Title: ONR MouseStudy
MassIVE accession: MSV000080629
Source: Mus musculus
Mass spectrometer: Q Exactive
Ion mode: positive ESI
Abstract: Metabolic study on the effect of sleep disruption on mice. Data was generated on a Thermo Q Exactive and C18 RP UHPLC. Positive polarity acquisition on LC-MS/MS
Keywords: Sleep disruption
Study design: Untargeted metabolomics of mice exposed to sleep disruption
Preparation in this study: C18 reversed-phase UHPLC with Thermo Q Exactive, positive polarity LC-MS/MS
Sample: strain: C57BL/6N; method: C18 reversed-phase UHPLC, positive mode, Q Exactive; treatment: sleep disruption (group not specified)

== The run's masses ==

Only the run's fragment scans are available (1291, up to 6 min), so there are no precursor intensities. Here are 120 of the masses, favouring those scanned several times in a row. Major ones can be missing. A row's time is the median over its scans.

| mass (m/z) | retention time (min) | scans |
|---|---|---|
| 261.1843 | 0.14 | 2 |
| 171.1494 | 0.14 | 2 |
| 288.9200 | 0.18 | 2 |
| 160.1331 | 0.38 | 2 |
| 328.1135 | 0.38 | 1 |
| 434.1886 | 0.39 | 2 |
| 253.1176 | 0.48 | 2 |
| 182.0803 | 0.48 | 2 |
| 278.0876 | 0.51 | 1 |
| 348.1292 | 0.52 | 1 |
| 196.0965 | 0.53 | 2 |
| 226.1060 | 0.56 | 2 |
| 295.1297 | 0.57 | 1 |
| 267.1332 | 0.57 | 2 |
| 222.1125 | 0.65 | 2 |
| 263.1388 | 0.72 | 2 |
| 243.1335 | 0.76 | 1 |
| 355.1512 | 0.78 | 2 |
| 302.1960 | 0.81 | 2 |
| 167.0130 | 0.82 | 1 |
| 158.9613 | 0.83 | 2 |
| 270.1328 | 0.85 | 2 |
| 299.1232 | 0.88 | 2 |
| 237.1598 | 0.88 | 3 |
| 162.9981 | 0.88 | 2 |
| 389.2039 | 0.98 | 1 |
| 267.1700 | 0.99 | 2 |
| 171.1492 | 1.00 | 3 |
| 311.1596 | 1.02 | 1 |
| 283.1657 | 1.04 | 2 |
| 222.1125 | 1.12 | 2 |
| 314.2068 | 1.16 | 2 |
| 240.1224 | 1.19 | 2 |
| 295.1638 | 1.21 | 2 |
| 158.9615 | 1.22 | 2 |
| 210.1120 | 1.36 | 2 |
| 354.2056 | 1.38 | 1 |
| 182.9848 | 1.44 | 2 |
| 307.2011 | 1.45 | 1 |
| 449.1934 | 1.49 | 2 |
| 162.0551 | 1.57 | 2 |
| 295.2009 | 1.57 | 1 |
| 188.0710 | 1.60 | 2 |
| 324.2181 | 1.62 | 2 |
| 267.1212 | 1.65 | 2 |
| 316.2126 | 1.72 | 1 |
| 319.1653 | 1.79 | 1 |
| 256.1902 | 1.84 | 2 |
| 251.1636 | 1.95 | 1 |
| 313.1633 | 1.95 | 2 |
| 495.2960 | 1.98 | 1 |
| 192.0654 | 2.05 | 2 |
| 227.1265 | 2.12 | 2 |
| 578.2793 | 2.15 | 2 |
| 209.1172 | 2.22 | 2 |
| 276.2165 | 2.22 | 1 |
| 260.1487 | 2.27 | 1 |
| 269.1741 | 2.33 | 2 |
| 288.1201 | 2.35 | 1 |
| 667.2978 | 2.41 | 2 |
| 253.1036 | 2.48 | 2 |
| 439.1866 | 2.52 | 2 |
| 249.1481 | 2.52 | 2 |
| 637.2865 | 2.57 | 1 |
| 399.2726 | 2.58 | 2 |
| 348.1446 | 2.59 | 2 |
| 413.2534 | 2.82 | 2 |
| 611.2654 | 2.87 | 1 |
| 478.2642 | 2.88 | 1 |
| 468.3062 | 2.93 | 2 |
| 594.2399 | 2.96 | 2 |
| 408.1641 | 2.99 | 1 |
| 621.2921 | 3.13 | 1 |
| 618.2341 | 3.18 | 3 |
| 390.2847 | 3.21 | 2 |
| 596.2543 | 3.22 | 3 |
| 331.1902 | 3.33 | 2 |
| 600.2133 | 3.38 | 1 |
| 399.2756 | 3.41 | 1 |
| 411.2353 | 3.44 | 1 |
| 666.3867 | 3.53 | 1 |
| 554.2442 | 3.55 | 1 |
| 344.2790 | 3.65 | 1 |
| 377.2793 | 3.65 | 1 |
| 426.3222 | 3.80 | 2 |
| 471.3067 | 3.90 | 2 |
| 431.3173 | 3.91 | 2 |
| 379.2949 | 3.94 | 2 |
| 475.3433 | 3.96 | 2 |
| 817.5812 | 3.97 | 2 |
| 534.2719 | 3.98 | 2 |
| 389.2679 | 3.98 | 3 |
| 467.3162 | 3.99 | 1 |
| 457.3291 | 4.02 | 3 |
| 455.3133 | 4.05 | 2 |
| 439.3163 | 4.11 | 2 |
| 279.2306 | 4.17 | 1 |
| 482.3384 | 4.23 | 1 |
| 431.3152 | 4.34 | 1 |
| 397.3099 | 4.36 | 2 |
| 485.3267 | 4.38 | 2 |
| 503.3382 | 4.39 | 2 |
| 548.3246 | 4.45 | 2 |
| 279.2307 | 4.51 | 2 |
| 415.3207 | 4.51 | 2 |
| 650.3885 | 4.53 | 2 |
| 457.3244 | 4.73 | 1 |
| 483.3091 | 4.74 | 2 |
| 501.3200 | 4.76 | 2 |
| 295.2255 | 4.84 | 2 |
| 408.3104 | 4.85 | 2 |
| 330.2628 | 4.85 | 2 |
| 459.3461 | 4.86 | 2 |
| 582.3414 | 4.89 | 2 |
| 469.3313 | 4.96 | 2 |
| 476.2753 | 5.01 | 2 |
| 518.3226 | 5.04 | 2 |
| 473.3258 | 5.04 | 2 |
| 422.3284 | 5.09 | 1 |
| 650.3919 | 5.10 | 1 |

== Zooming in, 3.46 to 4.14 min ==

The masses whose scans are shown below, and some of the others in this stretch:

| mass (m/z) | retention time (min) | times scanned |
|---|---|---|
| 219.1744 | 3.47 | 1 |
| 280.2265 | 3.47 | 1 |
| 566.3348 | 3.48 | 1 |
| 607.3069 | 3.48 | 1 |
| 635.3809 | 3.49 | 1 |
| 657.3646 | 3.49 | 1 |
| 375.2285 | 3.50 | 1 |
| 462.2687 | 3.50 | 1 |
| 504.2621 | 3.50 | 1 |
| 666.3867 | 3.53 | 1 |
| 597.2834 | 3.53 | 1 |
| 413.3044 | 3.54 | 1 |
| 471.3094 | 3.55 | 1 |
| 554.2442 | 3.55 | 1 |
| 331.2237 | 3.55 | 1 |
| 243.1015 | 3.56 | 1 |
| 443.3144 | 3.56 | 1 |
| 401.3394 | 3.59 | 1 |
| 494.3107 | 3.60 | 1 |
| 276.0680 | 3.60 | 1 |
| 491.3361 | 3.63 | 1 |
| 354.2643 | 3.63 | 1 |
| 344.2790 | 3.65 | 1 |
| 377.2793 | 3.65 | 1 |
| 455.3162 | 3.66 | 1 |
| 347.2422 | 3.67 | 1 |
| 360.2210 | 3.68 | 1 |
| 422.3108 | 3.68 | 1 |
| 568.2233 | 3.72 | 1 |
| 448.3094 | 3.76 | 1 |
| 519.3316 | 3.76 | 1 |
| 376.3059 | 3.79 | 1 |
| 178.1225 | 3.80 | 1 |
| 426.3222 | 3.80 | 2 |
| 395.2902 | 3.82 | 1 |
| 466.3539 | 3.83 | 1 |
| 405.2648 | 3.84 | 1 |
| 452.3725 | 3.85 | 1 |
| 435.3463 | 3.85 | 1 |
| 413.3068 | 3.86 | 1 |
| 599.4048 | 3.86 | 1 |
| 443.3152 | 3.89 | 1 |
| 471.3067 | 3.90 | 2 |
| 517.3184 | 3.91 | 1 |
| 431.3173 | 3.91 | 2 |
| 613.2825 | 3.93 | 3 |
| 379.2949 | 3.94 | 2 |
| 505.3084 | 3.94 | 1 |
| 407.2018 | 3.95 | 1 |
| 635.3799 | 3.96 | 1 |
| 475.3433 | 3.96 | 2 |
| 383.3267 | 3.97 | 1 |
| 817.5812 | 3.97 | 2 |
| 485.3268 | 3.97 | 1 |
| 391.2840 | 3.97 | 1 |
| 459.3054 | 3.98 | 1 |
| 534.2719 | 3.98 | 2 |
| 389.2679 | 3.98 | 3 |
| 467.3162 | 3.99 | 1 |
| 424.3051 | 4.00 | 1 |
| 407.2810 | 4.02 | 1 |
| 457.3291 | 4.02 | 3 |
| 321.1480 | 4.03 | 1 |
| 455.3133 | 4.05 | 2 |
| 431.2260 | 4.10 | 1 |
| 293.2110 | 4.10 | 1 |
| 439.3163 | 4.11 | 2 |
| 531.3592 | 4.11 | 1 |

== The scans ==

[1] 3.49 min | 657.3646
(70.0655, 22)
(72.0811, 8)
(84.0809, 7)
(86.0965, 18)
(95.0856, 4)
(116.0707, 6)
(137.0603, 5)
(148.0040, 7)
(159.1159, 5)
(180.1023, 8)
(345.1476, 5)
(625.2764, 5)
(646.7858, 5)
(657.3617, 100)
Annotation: Small ions: 116.0707 C5H10NO2+, 86.0965 C5H12N+, 84.0809 C5H10N+, 72.0811 C4H10N+, 70.0655 C4H8N+.

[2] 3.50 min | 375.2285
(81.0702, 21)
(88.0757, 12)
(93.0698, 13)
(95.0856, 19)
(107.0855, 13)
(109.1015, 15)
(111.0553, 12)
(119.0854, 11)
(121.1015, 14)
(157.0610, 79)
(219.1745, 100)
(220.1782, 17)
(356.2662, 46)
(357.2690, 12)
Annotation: Ion formula C24H32NaO2+; adduct and structure open. This ion alone may not settle the call.

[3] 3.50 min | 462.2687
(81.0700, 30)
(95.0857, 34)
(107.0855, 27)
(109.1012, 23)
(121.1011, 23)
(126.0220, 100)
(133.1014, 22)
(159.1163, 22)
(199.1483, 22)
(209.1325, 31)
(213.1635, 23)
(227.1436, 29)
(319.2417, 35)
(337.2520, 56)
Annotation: Ion formula probably C26H40NO4S+.

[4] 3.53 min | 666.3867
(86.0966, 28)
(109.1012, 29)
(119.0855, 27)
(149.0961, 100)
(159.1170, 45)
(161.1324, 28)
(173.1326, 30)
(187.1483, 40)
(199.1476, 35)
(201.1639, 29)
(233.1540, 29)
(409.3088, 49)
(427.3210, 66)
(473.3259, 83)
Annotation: Ion formula C35H56NO11+; adduct and structure open.

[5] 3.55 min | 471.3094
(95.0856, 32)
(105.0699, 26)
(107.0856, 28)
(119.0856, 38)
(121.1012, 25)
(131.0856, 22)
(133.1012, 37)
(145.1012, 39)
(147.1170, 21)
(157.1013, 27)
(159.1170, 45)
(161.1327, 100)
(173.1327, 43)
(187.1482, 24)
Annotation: Ion formula C29H43O5+; adduct and structure open.

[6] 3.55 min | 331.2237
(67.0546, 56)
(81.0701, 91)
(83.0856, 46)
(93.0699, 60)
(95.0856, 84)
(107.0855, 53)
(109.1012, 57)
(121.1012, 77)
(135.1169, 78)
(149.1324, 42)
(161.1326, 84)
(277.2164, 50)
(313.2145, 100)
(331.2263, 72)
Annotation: Ion formula C21H31O3+; adduct and structure open. Class: Steroids and steroid derivatives.

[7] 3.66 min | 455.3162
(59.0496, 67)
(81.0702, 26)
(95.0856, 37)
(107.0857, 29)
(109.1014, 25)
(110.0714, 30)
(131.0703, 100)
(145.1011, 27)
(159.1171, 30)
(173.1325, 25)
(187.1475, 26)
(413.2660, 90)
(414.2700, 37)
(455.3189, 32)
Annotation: Level 4: C29H43O4+.

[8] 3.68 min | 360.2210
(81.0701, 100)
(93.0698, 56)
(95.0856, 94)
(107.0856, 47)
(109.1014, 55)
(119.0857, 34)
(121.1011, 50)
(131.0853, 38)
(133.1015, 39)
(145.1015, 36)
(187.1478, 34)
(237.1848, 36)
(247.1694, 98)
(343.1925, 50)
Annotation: Ion formula probably C18H34NO4S+.

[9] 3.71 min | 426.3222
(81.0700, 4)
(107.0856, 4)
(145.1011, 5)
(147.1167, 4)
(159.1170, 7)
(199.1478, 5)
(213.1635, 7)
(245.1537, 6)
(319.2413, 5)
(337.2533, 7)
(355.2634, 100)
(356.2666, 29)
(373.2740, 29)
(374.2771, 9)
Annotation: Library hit: cholic acid; C24H40O5; [M+NH4]+; CC(CCC(=O)O)C1CCC2C3C(O)CC4CC(O)CCC4(C)C3CC(O)C12C. (Lipids and lipid-like molecules > Steroids and steroid derivatives)

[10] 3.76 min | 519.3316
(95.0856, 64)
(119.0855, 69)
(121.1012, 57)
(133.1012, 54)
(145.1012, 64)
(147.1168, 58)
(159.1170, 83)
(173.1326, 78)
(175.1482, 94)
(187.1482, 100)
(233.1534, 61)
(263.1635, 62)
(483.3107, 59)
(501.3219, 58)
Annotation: Ion formula probably C30H47O7+.

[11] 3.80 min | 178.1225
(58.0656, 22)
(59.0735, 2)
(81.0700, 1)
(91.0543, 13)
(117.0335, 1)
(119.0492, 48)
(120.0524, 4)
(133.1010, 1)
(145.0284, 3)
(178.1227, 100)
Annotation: Ion formula C11H16NO+; adduct and structure open. Class: Benzene and substituted derivatives.
Possible structures for C11H16NO [M]+ (probability): (3-formylphenyl)methyl-trimethylazanium, C[N+](C)(C)Cc1cccc(C=O)c1: 34%; (2-formylphenyl)methyl-trimethylazanium, C[N+](C)(C)Cc1ccccc1C=O: 27%; trimethyl(phenacyl)azanium, C[N+](C)(C)CC(=O)c1ccccc1: 16%; (4-formylphenyl)methyl-trimethylazanium, C[N+](C)(C)Cc1ccc(C=O)cc1: 4%; something else: 19%

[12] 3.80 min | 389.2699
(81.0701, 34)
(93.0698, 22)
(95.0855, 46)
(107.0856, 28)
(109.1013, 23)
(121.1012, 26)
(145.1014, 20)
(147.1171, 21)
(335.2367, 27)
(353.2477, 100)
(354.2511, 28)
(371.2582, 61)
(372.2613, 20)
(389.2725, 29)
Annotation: Ion formula C24H37O4+; adduct and structure open. Class: Steroids and steroid derivatives.

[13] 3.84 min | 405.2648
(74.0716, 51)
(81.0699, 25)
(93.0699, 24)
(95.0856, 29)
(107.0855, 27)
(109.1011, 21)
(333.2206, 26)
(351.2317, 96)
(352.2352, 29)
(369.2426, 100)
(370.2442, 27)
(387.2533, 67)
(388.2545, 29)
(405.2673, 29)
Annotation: Likely formula C24H36O5 ([M+H]+, ion C24H37O5+). Class: Steroids and steroid derivatives.
Possible structures for C24H36O5 [M+H]+ (probability): 12alpha-hydroxy-3,7-diketocholanic acid, CC(CCC(=O)O)C1CCC2C3C(=O)CC4CC(=O)CCC4(C)C3CC(O)C12C: 15%; 3alpha,12alpha-Dihydroxy-6-oxo-5beta-chol-7-en-24-oic Acid, CC(CCC(=O)O)C1CCC2C3=CC(=O)C4CC(O)CCC4(C)C3CC(O)C21C: 9%; 6,7-diketolithocholic acid, CC(CCC(=O)O)C1CCC2C3C(=O)C(=O)C4CC(O)CCC4(C)C3CCC12C: 4%; 3alpha-Hydroxy-1,7-dioxo-5beta-cholan-24-oic Acid, CC(CCC(=O)O)C1CCC2C3C(=O)CC4CC(O)CC(=O)C4(C)C3CCC12C: 4%; 2beta,3beta-Dihydroxy-6-oxo-5alpha-chol-7-en-24-oic acid, CC(CCC(=O)O)C1CCC2C3=CC(=O)C4CC(O)C(O)CC4(C)C3CCC21C: 3%; something else: 65%

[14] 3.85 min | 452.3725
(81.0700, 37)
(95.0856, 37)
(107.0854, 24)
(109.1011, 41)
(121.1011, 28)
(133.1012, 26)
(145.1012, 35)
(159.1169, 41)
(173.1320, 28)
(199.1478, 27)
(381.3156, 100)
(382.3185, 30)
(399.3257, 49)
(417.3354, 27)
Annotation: Precursor loses H2O + NH3 to 417.3354. Likely formula C27H46O4 ([M+NH4]+, ion C27H50NO4+). Class: Steroids and steroid derivatives.
Possible structures for C27H46O4 [M+NH4]+ (probability): 3alpha,7alpha,12alpha-trihydroxy-5beta-cholestan-26-al, CC(C=O)CCCC(C)C1CCC2C3C(O)CC4CC(O)CCC4(C)C3CC(O)C12C: 12%; 5-Cholestene-3beta,7alpha,12alpha,25-tetrol, CC(CCCC(C)(C)O)C1CCC2C3C(O)C=C4CC(O)CCC4(C)C3CC(O)C12C: 4%; CC(CCC(O)C(C)(C)O)C1CCC2C3C(O)CC4CC(=O)CCC4(C)C3CCC12C: 3%; something else: 81%

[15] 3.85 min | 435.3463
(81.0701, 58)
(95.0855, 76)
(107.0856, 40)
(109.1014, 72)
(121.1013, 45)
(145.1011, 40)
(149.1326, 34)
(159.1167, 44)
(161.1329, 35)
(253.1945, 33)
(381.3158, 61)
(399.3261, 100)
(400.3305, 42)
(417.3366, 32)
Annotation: Elutes with scan 14, and together they fit one molecule, C27H46O4, as [M+NH4]+ there and [M+H]+ here. So this ion is probably C27H47O4+.

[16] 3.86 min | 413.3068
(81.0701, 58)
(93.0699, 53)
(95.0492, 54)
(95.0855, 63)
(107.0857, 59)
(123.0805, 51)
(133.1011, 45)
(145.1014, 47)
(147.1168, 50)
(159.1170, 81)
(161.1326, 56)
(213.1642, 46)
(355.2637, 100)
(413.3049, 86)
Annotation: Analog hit: 9-acetyl-17-hydroxy-10,14-dimethyl-20-oxahexacyclo[11.9.0.0<2,10>.0<4,9>.0<14, 19>.0<19,21>]docosane | CC(=O)C12CCCCC1CC1C3CC4OC45CC(O)CCC5(C)C3CCC12C | [M+H-H2O]+ | delta +44.0262 | +C2H4O. 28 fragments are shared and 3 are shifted. That gives C27H41O3+. The formula is firmer than the structure.

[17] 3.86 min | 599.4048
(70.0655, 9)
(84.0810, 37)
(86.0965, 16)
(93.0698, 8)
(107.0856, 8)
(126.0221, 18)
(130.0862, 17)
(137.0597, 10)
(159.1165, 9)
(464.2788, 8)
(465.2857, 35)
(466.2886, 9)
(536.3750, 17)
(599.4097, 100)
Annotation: Ion formula probably C35H55N2O6+.

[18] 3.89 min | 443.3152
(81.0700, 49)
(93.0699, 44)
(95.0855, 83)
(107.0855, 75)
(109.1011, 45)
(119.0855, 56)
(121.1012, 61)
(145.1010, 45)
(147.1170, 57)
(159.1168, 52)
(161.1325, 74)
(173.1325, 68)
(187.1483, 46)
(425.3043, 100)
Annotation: Ion formula C28H43O4+; adduct and structure open.

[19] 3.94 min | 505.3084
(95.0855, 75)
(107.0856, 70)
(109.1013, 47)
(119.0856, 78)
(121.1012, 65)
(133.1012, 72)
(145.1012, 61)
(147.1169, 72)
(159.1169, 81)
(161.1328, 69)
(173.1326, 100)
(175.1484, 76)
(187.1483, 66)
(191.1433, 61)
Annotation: Level 4: C30H46ClO4+.

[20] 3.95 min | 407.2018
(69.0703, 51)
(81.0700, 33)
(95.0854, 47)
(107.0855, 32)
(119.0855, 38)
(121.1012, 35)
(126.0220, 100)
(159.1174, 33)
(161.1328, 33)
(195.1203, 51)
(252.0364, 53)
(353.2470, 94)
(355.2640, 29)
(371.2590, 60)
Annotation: Ion formula probably C20H32NaO7+. This ion alone may not settle the call.

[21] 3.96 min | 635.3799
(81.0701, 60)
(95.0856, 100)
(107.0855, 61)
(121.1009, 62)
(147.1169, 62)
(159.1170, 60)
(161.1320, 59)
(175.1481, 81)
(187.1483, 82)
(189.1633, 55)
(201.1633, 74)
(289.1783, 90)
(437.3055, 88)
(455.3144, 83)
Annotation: Precursor loses C6H12O6 to 455.3144. Ion formula probably C35H55O10+. This ion alone may not settle the call.

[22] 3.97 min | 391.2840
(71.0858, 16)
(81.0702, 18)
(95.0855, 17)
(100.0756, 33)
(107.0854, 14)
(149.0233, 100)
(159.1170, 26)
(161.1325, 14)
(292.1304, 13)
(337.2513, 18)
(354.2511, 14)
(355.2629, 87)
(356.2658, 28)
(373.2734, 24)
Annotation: Ion formula C24H39O4+; adduct and structure open. Class: Steroids and steroid derivatives.
Possible structures for C24H38O4 [M+H]+ (probability): CC(CCC(=O)O)C1CCC2C3CC(=O)C4CC(O)CCC4(C)C3CCC12C: 11%; 3beta-Hydroxy-11-oxo-5beta-cholan-24-oic Acid, CC(CCC(=O)O)C1CCC2C3CCC4CC(O)CCC4(C)C3C(=O)CC12C: 6%; 3beta,7beta-Dihydroxychol-5-en-24-oic Acid, CC(CCC(=O)O)C1CCC2C3C(O)C=C4CC(O)CCC4(C)C3CCC12C: 6%; 3alpha,12beta-Dihydroxy-5beta-chol-9(11)-en-24-oic Acid, CC(CCC(=O)O)C1CCC2C3CCC4CC(O)CCC4(C)C3=CC(O)C12C: 5%; CC(CCC(=O)O)C1CCC2C3C4OC4C4CC(O)CCC4(C)C3CCC12C: 3%; something else: 69%

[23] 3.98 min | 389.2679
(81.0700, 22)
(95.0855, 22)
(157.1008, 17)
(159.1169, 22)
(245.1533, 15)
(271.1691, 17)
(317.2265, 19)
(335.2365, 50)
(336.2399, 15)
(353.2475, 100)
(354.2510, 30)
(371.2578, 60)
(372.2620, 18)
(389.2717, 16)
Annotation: Ion formula C24H37O4+; adduct and structure open. Class: Steroids and steroid derivatives. May be an in-source fragment.

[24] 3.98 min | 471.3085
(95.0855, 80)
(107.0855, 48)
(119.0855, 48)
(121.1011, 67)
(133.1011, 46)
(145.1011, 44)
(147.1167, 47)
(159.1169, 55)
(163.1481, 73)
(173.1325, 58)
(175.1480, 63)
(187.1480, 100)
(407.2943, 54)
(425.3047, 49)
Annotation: Level 3: related to the [M+H-H2O]+ ion of Arjungenin, CC1(C)CCC2(C(=O)O)CCC3(C)C(=CCC4C5(C)CC(O)C(O)C(C)(CO)C5CCC43C)C2C1O, with -CH4 (-16.0313 Da). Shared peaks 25, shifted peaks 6. Ion formula C29H43O5+. The scaffold is a hypothesis.

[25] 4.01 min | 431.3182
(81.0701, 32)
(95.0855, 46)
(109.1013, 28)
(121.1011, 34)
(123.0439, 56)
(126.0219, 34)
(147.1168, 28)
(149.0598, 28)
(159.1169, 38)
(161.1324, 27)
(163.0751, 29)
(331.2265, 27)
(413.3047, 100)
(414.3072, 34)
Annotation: Ion formula probably C27H43O4+. This scan alone may not settle the call.

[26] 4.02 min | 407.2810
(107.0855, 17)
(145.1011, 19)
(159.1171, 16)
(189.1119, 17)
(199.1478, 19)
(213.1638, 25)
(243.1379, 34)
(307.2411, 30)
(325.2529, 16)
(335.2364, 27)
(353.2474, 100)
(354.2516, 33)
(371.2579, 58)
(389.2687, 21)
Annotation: Formula C24H38O5, ion [M+H]+. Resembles 3-alpha-7-beta-12-keto (CC(CCC(=O)O)C1CCC2C3C(O)CC4CC(O)CCC4(C)C3CC(=O)C12C) but not peak for peak; possibly an isomer. Compound class: Lipids and lipid-like molecules / Steroids and steroid derivatives.

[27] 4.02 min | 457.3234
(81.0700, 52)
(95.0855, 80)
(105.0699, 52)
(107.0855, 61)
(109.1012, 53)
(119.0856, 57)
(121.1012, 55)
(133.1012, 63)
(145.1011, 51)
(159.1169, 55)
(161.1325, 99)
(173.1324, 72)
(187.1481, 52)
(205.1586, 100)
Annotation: Formula only (level 4): C31H40N2O, [M+H]+.

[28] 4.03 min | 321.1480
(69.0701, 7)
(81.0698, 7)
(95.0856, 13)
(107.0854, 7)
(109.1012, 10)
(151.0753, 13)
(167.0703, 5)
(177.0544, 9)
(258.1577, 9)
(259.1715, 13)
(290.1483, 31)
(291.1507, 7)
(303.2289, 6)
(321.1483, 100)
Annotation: Ion formula probably C19H22NaO3+. This ion alone may not settle the call.

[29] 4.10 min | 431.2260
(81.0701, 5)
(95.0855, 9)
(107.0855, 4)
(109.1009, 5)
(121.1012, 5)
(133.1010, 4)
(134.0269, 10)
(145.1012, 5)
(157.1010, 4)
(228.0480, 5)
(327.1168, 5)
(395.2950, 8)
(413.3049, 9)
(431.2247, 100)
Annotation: Small ions: 145.1012 C11H13+, 109.1009 C8H13+, 107.0855 C8H11+, 95.0855 C7H11+, 81.0701 C6H9+.

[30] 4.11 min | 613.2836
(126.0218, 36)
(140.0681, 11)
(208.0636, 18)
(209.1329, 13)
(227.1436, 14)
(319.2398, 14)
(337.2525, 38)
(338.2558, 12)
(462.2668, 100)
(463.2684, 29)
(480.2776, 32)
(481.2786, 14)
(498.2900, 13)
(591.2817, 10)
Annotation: [M+NH4]+ of C26H45NO10S2; a weak lead is 3-Sulfocholyltaurine, CC(CCC(=O)NCCS(=O)(=O)O)C1CCC2C3C(O)CC4CC(OS(=O)(=O)O)CCC4(C)C3CC(O)C12C or something close to it. Class: Steroids and steroid derivatives.
Possible structures for C26H45NO10S2 [M+NH4]+ (probability): 3-Sulfocholyltaurine, CC(CCC(=O)NCCS(=O)(=O)O)C1CCC2C3C(O)CC4CC(OS(=O)(=O)O)CCC4(C)C3CC(O)C12C: 28%; CC(CCC(=O)NCCS(=O)(=O)O)C1CCC2C3C(OS(=O)(=O)O)CC4CC(O)CCC4(C)C3CC(O)C12C: 14%; CC(CCC(=O)NCCS(=O)(=O)O)C1CCC2C3C(O)CC4CC(O)CCC4(C)C3CC(OS(=O)(=O)O)C12C (in silico): 3%; something else: 55%

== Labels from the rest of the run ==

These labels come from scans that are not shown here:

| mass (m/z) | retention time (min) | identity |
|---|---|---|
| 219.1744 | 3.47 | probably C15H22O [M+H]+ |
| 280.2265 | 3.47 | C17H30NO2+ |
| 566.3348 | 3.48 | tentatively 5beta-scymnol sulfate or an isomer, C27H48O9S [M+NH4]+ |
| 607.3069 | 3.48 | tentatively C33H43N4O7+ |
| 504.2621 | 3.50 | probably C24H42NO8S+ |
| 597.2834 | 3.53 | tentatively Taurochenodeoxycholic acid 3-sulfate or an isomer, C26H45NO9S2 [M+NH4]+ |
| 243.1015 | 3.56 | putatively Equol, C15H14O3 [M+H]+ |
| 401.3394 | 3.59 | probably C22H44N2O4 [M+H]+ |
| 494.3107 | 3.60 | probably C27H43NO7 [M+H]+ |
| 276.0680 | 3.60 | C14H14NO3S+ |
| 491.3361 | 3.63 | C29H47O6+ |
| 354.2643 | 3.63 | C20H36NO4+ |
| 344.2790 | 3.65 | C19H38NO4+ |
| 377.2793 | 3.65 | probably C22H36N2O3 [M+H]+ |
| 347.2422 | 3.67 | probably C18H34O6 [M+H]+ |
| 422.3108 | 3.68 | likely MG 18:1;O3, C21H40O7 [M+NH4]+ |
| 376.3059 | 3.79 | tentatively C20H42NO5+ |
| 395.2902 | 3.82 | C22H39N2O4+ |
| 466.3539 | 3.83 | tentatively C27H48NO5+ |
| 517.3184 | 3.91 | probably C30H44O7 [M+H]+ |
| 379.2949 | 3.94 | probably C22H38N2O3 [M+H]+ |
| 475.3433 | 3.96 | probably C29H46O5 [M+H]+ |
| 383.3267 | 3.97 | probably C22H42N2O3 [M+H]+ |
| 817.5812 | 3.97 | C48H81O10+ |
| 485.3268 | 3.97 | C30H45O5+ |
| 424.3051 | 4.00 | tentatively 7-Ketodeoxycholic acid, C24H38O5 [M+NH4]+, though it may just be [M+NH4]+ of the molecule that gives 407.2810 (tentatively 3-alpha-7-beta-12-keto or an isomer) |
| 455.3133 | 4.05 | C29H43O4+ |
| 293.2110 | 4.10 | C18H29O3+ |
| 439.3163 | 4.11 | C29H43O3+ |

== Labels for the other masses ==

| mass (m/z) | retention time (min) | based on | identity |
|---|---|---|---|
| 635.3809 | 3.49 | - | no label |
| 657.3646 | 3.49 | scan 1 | no label |
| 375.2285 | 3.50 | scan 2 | probably C24H32NaO2+ |
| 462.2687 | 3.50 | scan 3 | tentatively C26H40NO4S+ |
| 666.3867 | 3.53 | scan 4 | C35H56NO11+ |
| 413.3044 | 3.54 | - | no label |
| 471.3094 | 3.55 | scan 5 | C29H43O5+ |
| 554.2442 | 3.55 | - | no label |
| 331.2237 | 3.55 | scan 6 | C21H31O3+ |
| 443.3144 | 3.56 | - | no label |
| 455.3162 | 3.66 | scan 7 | C29H43O4+ |
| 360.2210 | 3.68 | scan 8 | tentatively C18H34NO4S+ |
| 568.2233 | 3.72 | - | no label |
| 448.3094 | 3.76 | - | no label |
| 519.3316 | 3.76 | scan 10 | tentatively C30H47O7+ |
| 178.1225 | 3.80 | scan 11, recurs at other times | C11H16NO+ (perhaps background, or a peak's tail) |
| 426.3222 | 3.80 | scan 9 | putatively cholic acid, C24H40O5 [M+NH4]+ |
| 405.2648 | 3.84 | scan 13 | probably C24H36O5 [M+H]+ |
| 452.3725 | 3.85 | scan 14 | probably C27H46O4 [M+NH4]+ |
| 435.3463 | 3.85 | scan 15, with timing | probably [M+H]+ of the molecule that gives 452.3725 (C27H46O4) |
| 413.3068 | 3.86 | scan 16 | C27H41O3+ |
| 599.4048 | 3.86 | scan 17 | tentatively C35H55N2O6+ |
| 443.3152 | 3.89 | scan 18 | C28H43O4+ |
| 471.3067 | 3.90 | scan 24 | C29H43O5+ |
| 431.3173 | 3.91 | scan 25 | tentatively C27H43O4+ |
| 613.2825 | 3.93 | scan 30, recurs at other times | tentatively 3-Sulfocholyltaurine or an isomer, C26H45NO10S2 [M+NH4]+ (perhaps background, or a peak's tail) |
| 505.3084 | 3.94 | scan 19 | C30H46ClO4+ |
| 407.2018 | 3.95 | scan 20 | tentatively C20H32NaO7+ |
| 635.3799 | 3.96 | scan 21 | tentatively C35H55O10+ |
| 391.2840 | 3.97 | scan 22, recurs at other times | C24H39O4+ (perhaps background, or a peak's tail) |
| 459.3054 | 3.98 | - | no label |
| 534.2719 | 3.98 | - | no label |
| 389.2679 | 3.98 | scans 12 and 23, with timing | probably [M+H-H2O]+ of the molecule that gives 407.2810 (tentatively 3-alpha-7-beta-12-keto or an isomer) |
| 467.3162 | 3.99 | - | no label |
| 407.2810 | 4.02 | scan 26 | tentatively 3-alpha-7-beta-12-keto or an isomer, C24H38O5 [M+H]+ |
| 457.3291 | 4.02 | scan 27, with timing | probably C31H40N2O [M+H]+, though it may just be [M+H-H2O]+ of the molecule that gives 475.3433 (C29H46O5) |
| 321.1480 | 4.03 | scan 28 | tentatively C19H22NaO3+ |
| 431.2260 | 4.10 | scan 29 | no label |
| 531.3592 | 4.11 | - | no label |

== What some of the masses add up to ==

- At 3.85 min, 2 masses probably come from one molecule, C27H46O4: 452.3725 [M+NH4]+ and 435.3463 [M+H]+.
- At 4.02 min, 2 masses probably come from one molecule, tentatively 3-alpha-7-beta-12-keto or an isomer (C24H38O5): 407.2810 [M+H]+ and 389.2679 [M+H-H2O]+.